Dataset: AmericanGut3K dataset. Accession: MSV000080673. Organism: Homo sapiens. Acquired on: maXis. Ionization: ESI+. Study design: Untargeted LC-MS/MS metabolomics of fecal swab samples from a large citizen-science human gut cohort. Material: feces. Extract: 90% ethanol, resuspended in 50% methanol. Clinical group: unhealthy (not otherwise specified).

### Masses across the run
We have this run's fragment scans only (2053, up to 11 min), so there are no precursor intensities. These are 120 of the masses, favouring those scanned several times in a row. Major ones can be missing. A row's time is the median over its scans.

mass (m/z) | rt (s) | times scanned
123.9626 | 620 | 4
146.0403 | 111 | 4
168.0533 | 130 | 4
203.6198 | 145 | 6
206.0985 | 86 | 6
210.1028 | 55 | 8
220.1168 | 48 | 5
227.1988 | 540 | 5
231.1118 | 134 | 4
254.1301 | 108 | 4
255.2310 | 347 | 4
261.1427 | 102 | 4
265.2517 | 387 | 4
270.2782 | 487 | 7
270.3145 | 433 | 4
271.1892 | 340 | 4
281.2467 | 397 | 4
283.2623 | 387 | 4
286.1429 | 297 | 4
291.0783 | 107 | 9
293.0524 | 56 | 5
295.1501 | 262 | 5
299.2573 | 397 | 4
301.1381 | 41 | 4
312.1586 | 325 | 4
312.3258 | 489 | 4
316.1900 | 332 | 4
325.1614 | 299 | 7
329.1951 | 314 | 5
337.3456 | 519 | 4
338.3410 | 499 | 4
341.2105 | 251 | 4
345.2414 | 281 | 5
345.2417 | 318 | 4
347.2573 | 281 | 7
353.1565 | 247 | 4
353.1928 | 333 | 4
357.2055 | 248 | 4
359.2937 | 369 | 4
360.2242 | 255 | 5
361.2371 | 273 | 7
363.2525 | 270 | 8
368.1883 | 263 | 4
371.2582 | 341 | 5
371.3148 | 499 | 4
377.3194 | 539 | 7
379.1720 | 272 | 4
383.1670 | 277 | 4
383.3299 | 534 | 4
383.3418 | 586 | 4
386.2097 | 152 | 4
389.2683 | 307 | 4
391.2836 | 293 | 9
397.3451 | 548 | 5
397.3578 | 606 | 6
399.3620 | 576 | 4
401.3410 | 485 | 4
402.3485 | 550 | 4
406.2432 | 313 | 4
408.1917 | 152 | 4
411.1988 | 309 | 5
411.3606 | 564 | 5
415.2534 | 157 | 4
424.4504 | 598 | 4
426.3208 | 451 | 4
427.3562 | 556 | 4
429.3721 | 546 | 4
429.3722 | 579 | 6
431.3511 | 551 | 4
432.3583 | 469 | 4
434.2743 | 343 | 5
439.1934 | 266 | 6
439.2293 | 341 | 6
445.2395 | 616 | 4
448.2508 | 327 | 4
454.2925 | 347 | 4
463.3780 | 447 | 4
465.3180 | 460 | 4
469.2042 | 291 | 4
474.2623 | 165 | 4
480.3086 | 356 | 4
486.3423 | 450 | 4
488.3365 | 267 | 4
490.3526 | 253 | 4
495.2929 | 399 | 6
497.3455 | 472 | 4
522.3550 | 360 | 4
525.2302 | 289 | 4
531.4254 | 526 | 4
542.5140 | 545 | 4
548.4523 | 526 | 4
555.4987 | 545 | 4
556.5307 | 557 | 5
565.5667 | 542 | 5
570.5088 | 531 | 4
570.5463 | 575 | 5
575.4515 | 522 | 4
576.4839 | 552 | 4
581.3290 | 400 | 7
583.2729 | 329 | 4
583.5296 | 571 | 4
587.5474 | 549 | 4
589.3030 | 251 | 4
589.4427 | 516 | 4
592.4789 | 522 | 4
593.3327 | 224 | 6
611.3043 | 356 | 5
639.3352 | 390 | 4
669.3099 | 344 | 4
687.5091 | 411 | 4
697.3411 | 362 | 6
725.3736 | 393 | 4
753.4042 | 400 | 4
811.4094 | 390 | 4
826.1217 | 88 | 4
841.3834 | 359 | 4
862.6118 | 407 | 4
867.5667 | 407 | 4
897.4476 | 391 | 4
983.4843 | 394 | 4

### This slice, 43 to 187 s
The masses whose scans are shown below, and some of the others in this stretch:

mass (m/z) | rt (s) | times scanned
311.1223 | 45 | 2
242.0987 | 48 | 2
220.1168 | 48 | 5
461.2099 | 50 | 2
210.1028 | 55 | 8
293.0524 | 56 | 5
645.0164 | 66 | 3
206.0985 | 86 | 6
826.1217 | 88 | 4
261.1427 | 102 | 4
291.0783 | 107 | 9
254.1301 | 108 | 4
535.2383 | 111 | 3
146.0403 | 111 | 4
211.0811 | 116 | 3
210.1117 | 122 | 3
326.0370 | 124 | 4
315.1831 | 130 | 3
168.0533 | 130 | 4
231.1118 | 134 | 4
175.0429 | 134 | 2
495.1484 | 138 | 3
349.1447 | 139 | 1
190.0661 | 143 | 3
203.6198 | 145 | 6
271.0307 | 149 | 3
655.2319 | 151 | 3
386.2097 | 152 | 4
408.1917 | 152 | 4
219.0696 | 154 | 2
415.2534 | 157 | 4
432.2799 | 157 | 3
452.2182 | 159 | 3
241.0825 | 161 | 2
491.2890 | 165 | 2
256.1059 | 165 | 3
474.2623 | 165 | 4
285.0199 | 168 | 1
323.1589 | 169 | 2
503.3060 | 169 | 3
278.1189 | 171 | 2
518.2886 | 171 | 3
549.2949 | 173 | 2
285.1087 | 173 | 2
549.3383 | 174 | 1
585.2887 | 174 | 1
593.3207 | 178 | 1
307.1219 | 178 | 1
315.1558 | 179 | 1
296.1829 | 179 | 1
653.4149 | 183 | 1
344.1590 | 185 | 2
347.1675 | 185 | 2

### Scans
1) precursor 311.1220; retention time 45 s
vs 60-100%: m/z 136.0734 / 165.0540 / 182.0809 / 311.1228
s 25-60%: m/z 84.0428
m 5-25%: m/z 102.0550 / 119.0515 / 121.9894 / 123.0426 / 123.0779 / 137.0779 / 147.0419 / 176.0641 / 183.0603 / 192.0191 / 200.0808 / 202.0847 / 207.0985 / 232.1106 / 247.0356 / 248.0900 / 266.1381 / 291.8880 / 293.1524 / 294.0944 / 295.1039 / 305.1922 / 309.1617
Tentatively Glutamyltyrosine, NC(CCC(=O)NC(Cc1ccc(O)cc1)C(=O)O)C(=O)O (C14H18N2O6, [M+H]+). Estimated probability 0.55. Likely class: Carboxylic acids and derivatives.
Chance of each structure for C14H18N2O6 [M+H]+:
  Glutamyltyrosine, NC(CCC(=O)NC(Cc1ccc(O)cc1)C(=O)O)C(=O)O 0.55
  none of these 0.45
Peak formulas, by exact mass:
  311.1228 C14H19N2O6+ (precursor)
  295.1039 C14H17NO6+•
  294.0944 C14H16NO6+ (NH3 lost)
  248.0900 C13H14NO4+ (CH5NO2 lost)
  207.0985 C12H15O3+
  202.0847 C12H12NO2+
  183.0603 C4H11N2O6+
  165.0540 C9H9O3+
  147.0419 C9H7O2+
  123.0426 C7H7O2+
  102.0550 C4H8NO2+
  84.0428 C4H6NO+

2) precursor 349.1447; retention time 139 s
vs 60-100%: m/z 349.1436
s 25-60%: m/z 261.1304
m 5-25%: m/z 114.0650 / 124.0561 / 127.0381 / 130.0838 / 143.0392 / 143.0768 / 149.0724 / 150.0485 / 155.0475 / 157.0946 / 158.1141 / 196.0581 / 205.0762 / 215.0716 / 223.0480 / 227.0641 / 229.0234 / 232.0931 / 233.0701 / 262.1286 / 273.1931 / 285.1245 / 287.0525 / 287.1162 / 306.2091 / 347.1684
By mass alone: 127.0381 C6H7O3+, 114.0650 C4H8N3O+. Formula: undetermined. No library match.

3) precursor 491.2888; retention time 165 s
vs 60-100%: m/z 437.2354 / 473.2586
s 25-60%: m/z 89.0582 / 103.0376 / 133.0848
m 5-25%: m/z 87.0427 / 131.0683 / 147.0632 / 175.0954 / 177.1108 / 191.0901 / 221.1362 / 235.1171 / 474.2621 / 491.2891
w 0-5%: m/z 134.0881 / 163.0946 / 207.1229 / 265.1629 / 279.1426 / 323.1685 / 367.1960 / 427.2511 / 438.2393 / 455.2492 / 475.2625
Ion formula probably C28H44O5P+. The call may need more than this one scan.

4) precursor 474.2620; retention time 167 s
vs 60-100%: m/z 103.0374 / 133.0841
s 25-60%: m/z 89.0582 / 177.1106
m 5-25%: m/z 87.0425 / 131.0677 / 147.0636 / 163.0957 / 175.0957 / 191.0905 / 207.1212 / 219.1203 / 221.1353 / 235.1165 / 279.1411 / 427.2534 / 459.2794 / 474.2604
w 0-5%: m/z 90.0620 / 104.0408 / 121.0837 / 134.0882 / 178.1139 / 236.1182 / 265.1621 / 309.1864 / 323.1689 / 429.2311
By mass alone: 103.0374 C4H7O3+, 89.0582 C4H9O2+, 87.0425 C4H7O2+. Commonly read as 89.0582 (polyethylene glycol unit), though other structures fit. Formula candidates: C23H41NO7P+, score 0.11; C22H40N3O6S+, score 0.10. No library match.

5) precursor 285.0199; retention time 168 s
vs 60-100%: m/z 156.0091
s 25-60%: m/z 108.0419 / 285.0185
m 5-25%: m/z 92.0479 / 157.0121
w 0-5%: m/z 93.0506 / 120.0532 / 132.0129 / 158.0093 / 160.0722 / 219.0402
Likely Sulfachloropyridazine, Nc1ccc(S(=O)(=O)Nc2ccc(Cl)nn2)cc1 (C10H9ClN4O2S, [M+H]+). Estimated probability 0.88. Likely class: Benzene and substituted derivatives.
Chance of each structure for C10H9ClN4O2S [M+H]+:
  Sulfachloropyridazine, Nc1ccc(S(=O)(=O)Nc2ccc(Cl)nn2)cc1 0.88
  Sulfaclozine, Nc1ccc(S(=O)(=O)Nc2cncc(Cl)n2)cc1 0.04
  none of these 0.08
Peak formulas, by exact mass:
  285.0185 C10H10ClN4O2S+ (precursor)
  156.0091 C6H6NO2S+
  108.0419 C4H4N4+•
  92.0479 C6H6N+

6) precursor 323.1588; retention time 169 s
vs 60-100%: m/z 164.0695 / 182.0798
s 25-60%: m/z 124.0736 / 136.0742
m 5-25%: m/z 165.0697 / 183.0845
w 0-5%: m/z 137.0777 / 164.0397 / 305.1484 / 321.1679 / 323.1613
Ion formula probably C16H23N2O5+. Estimated probability 0.51.
Peak formulas, by exact mass:
  182.0798 C9H12NO3+
  164.0695 C9H10NO2+
  136.0742 C8H10NO+
  124.0736 C7H10NO+

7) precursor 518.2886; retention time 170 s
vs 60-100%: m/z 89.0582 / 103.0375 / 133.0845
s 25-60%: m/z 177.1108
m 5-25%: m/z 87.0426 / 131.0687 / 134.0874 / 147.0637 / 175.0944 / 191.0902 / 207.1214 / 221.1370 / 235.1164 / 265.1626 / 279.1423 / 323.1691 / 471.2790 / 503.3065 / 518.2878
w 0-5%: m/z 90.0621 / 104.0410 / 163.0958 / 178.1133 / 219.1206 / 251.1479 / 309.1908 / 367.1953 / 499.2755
By mass alone: 103.0375 C4H7O3+, 89.0582 C4H9O2+, 87.0426 C4H7O2+. Commonly read as 89.0582 (polyethylene glycol unit), though other structures fit. Formula: undetermined. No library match.

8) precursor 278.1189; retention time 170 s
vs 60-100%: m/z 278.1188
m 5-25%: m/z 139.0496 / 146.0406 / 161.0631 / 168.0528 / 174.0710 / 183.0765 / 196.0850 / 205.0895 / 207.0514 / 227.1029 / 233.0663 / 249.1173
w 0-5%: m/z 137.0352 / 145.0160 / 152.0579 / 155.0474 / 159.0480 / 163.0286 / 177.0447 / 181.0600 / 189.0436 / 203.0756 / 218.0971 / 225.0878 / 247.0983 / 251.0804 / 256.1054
Losses from the precursor: C2H4O2 to 218.0971. Formula: undetermined. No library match.

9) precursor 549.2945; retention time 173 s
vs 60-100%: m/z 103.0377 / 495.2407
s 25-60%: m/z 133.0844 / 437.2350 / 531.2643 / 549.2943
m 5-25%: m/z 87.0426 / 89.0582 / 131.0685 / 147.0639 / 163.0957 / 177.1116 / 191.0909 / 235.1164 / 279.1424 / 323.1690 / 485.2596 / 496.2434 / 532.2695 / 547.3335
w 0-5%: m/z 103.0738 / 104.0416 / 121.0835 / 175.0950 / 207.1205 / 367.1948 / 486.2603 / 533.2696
By mass alone: 103.0377 C4H7O3+, 89.0582 C4H9O2+, 87.0426 C4H7O2+. Commonly read as 89.0582 (polyethylene glycol unit), though other structures fit. Formula: undetermined. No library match.

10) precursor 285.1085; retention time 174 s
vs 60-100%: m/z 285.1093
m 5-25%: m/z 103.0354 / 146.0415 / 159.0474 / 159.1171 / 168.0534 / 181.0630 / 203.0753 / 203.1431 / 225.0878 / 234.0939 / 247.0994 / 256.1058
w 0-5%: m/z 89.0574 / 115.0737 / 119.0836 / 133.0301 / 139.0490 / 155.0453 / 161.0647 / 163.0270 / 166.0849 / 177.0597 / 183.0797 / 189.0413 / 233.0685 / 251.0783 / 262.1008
Losses from the precursor: C6H10O4 to 139.0490. By mass alone: 139.0490 C6H7N2O2+, 119.0836 C9H11+. Formula: undetermined. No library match.

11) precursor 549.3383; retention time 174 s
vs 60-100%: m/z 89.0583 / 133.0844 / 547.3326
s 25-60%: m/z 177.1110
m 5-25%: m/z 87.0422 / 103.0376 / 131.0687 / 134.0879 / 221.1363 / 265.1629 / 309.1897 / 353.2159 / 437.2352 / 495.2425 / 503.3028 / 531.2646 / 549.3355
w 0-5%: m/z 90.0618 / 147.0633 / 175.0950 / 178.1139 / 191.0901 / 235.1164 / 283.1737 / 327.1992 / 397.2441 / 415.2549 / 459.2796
By mass alone: 103.0376 C4H7O3+, 89.0583 C4H9O2+. Commonly read as 89.0583 (polyethylene glycol unit), though other structures fit. Formula: undetermined. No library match.

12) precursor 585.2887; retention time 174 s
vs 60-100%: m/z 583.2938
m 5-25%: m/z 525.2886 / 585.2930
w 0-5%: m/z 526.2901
Ion formula probably C24H50KO13+. A better scan would help confirm this. Some main peaks are unassigned, so the spectrum may be mixed.

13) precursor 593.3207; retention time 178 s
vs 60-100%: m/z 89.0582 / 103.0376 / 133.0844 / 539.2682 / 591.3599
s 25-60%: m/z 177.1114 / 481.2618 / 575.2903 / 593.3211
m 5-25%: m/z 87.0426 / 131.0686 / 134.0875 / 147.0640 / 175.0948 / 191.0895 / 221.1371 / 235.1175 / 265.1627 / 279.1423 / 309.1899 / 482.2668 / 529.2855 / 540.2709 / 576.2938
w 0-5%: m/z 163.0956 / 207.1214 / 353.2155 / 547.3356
By mass alone: 103.0376 C4H7O3+, 89.0582 C4H9O2+, 87.0426 C4H7O2+. Commonly read as 89.0582 (polyethylene glycol unit), though other structures fit. Formula: undetermined. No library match.

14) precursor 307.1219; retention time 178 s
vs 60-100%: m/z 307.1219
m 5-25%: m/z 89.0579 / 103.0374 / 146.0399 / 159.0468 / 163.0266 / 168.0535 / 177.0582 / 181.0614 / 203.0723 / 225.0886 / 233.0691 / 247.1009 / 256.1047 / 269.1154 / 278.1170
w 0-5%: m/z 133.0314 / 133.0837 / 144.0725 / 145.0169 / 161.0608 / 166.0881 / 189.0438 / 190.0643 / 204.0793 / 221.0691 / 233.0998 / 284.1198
By mass alone: 103.0374 C4H7O3+, 89.0579 C4H9O2+. Commonly read as 89.0579 (polyethylene glycol unit), though other structures fit. Formula: undetermined. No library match.

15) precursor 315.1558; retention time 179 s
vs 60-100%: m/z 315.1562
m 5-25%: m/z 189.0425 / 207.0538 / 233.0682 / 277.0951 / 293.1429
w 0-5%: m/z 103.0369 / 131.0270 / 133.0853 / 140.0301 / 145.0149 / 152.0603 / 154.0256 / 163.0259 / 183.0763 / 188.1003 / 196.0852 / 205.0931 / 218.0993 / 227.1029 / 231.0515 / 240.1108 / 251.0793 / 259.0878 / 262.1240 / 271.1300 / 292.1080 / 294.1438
Ion formula probably C19H23O4+. A better scan would help confirm this.

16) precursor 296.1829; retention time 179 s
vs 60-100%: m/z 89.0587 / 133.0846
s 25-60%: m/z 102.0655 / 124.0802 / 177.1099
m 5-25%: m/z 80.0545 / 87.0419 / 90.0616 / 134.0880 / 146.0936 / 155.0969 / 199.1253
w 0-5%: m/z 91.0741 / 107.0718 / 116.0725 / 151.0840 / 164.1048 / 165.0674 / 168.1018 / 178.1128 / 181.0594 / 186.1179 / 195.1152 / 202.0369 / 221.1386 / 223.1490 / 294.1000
Ion formula probably C16H26NO4+. A better scan would help confirm this. Estimated probability 0.68.
Peak formulas, by exact mass:
  164.1048 C10H14NO+

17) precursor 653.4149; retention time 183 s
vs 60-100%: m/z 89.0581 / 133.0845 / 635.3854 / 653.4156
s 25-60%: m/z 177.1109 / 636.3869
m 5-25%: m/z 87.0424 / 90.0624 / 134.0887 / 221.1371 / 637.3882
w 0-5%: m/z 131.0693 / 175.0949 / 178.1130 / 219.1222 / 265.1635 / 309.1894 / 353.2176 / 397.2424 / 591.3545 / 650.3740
By mass alone: 89.0581 C4H9O2+, 87.0424 C4H7O2+. Commonly read as 89.0581 (polyethylene glycol unit), though other structures fit. Formula: undetermined. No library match.

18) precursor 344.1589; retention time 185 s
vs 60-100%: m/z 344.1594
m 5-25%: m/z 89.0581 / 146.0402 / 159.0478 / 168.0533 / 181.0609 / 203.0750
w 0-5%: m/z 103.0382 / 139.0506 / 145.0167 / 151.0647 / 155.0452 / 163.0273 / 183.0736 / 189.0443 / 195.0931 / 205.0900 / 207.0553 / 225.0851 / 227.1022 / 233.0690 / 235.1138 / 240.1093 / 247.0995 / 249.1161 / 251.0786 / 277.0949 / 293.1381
By mass alone: 103.0382 C4H7O3+, 89.0581 C4H9O2+. Commonly read as 89.0581 (polyethylene glycol unit), though other structures fit. Formula: undetermined. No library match.

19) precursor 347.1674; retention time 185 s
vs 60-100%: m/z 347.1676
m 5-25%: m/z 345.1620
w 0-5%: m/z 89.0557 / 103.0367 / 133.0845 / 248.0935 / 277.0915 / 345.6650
Ion formula probably C16H27O8+. A better scan would help confirm this.

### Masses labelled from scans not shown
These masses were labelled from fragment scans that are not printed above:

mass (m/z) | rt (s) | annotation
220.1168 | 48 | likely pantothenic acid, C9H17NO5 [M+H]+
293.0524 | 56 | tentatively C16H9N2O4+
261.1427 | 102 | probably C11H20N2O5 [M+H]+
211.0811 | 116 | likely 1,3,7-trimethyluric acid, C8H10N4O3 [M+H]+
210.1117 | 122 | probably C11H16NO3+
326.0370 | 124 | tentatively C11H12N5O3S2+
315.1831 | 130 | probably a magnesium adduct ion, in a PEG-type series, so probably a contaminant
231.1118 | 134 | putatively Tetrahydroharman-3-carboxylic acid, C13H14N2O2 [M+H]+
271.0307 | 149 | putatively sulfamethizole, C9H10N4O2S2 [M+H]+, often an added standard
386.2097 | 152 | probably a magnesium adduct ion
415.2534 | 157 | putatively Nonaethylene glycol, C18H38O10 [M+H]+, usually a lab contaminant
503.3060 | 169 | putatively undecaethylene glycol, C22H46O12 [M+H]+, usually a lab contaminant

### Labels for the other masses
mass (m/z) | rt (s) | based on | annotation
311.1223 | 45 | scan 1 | tentatively Glutamyltyrosine, C14H18N2O6 [M+H]+
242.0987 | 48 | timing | probably [M+Na]+ of the molecule that gives 220.1168 (likely pantothenic acid)
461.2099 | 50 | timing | probably [2M+Na]+ of the molecule that gives 220.1168 (likely pantothenic acid)
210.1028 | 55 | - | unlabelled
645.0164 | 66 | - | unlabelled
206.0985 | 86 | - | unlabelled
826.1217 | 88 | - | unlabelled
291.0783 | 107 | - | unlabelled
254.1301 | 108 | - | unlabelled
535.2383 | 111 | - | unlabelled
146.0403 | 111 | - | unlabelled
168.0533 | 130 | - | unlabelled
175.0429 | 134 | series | probably a PEG-type polymer or detergent, one of a series with steps of C2H4O
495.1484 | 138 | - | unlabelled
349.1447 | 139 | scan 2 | unlabelled
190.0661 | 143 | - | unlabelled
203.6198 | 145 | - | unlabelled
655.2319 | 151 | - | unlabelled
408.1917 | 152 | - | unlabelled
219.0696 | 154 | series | probably a PEG-type polymer or detergent, one of a series with steps of C2H4O
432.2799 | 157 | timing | probably [M+NH4]+ of the molecule that gives 415.2534 (putatively Nonaethylene glycol), usually a lab contaminant
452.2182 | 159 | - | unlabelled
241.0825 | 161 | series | probably a PEG-type polymer or detergent, one of a series with steps of C2H4O
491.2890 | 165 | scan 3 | tentatively C28H44O5P+, in a PEG-type series, so probably a contaminant
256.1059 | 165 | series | probably a PEG-type polymer or detergent, one of a series with steps of C2H4O
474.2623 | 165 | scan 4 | unlabelled
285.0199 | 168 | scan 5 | likely Sulfachloropyridazine, C10H9ClN4O2S [M+H]+, often an added standard
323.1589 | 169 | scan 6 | tentatively C16H23N2O5+
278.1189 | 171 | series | probably a PEG-type polymer or detergent, one of a series with steps of C2H4O
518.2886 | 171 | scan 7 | unlabelled
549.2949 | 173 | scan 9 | unlabelled
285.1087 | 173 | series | probably a PEG-type polymer or detergent, one of a series with steps of C2H4O
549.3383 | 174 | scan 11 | unlabelled
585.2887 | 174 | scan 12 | tentatively C24H50KO13+ (the spectrum may be mixed)
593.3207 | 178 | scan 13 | unlabelled
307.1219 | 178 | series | probably a PEG-type polymer or detergent, one of a series with steps of C2H4O
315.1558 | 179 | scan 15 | tentatively C19H23O4+
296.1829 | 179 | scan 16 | tentatively C16H26NO4+
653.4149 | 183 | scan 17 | unlabelled
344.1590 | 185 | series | probably a PEG-type polymer or detergent, one of a series with steps of C2H4O
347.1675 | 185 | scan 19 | tentatively C16H27O8+

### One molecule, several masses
- At 48 s, 3 masses probably come from one molecule, likely pantothenic acid (C9H17NO5): 220.1168 [M+H]+, 242.0987 [M+Na]+ and 461.2099 [2M+Na]+.
- At 157 s, 2 masses probably come from one molecule, putatively Nonaethylene glycol (C18H38O10), usually a lab contaminant: 415.2534 [M+H]+ and 432.2799 [M+NH4]+.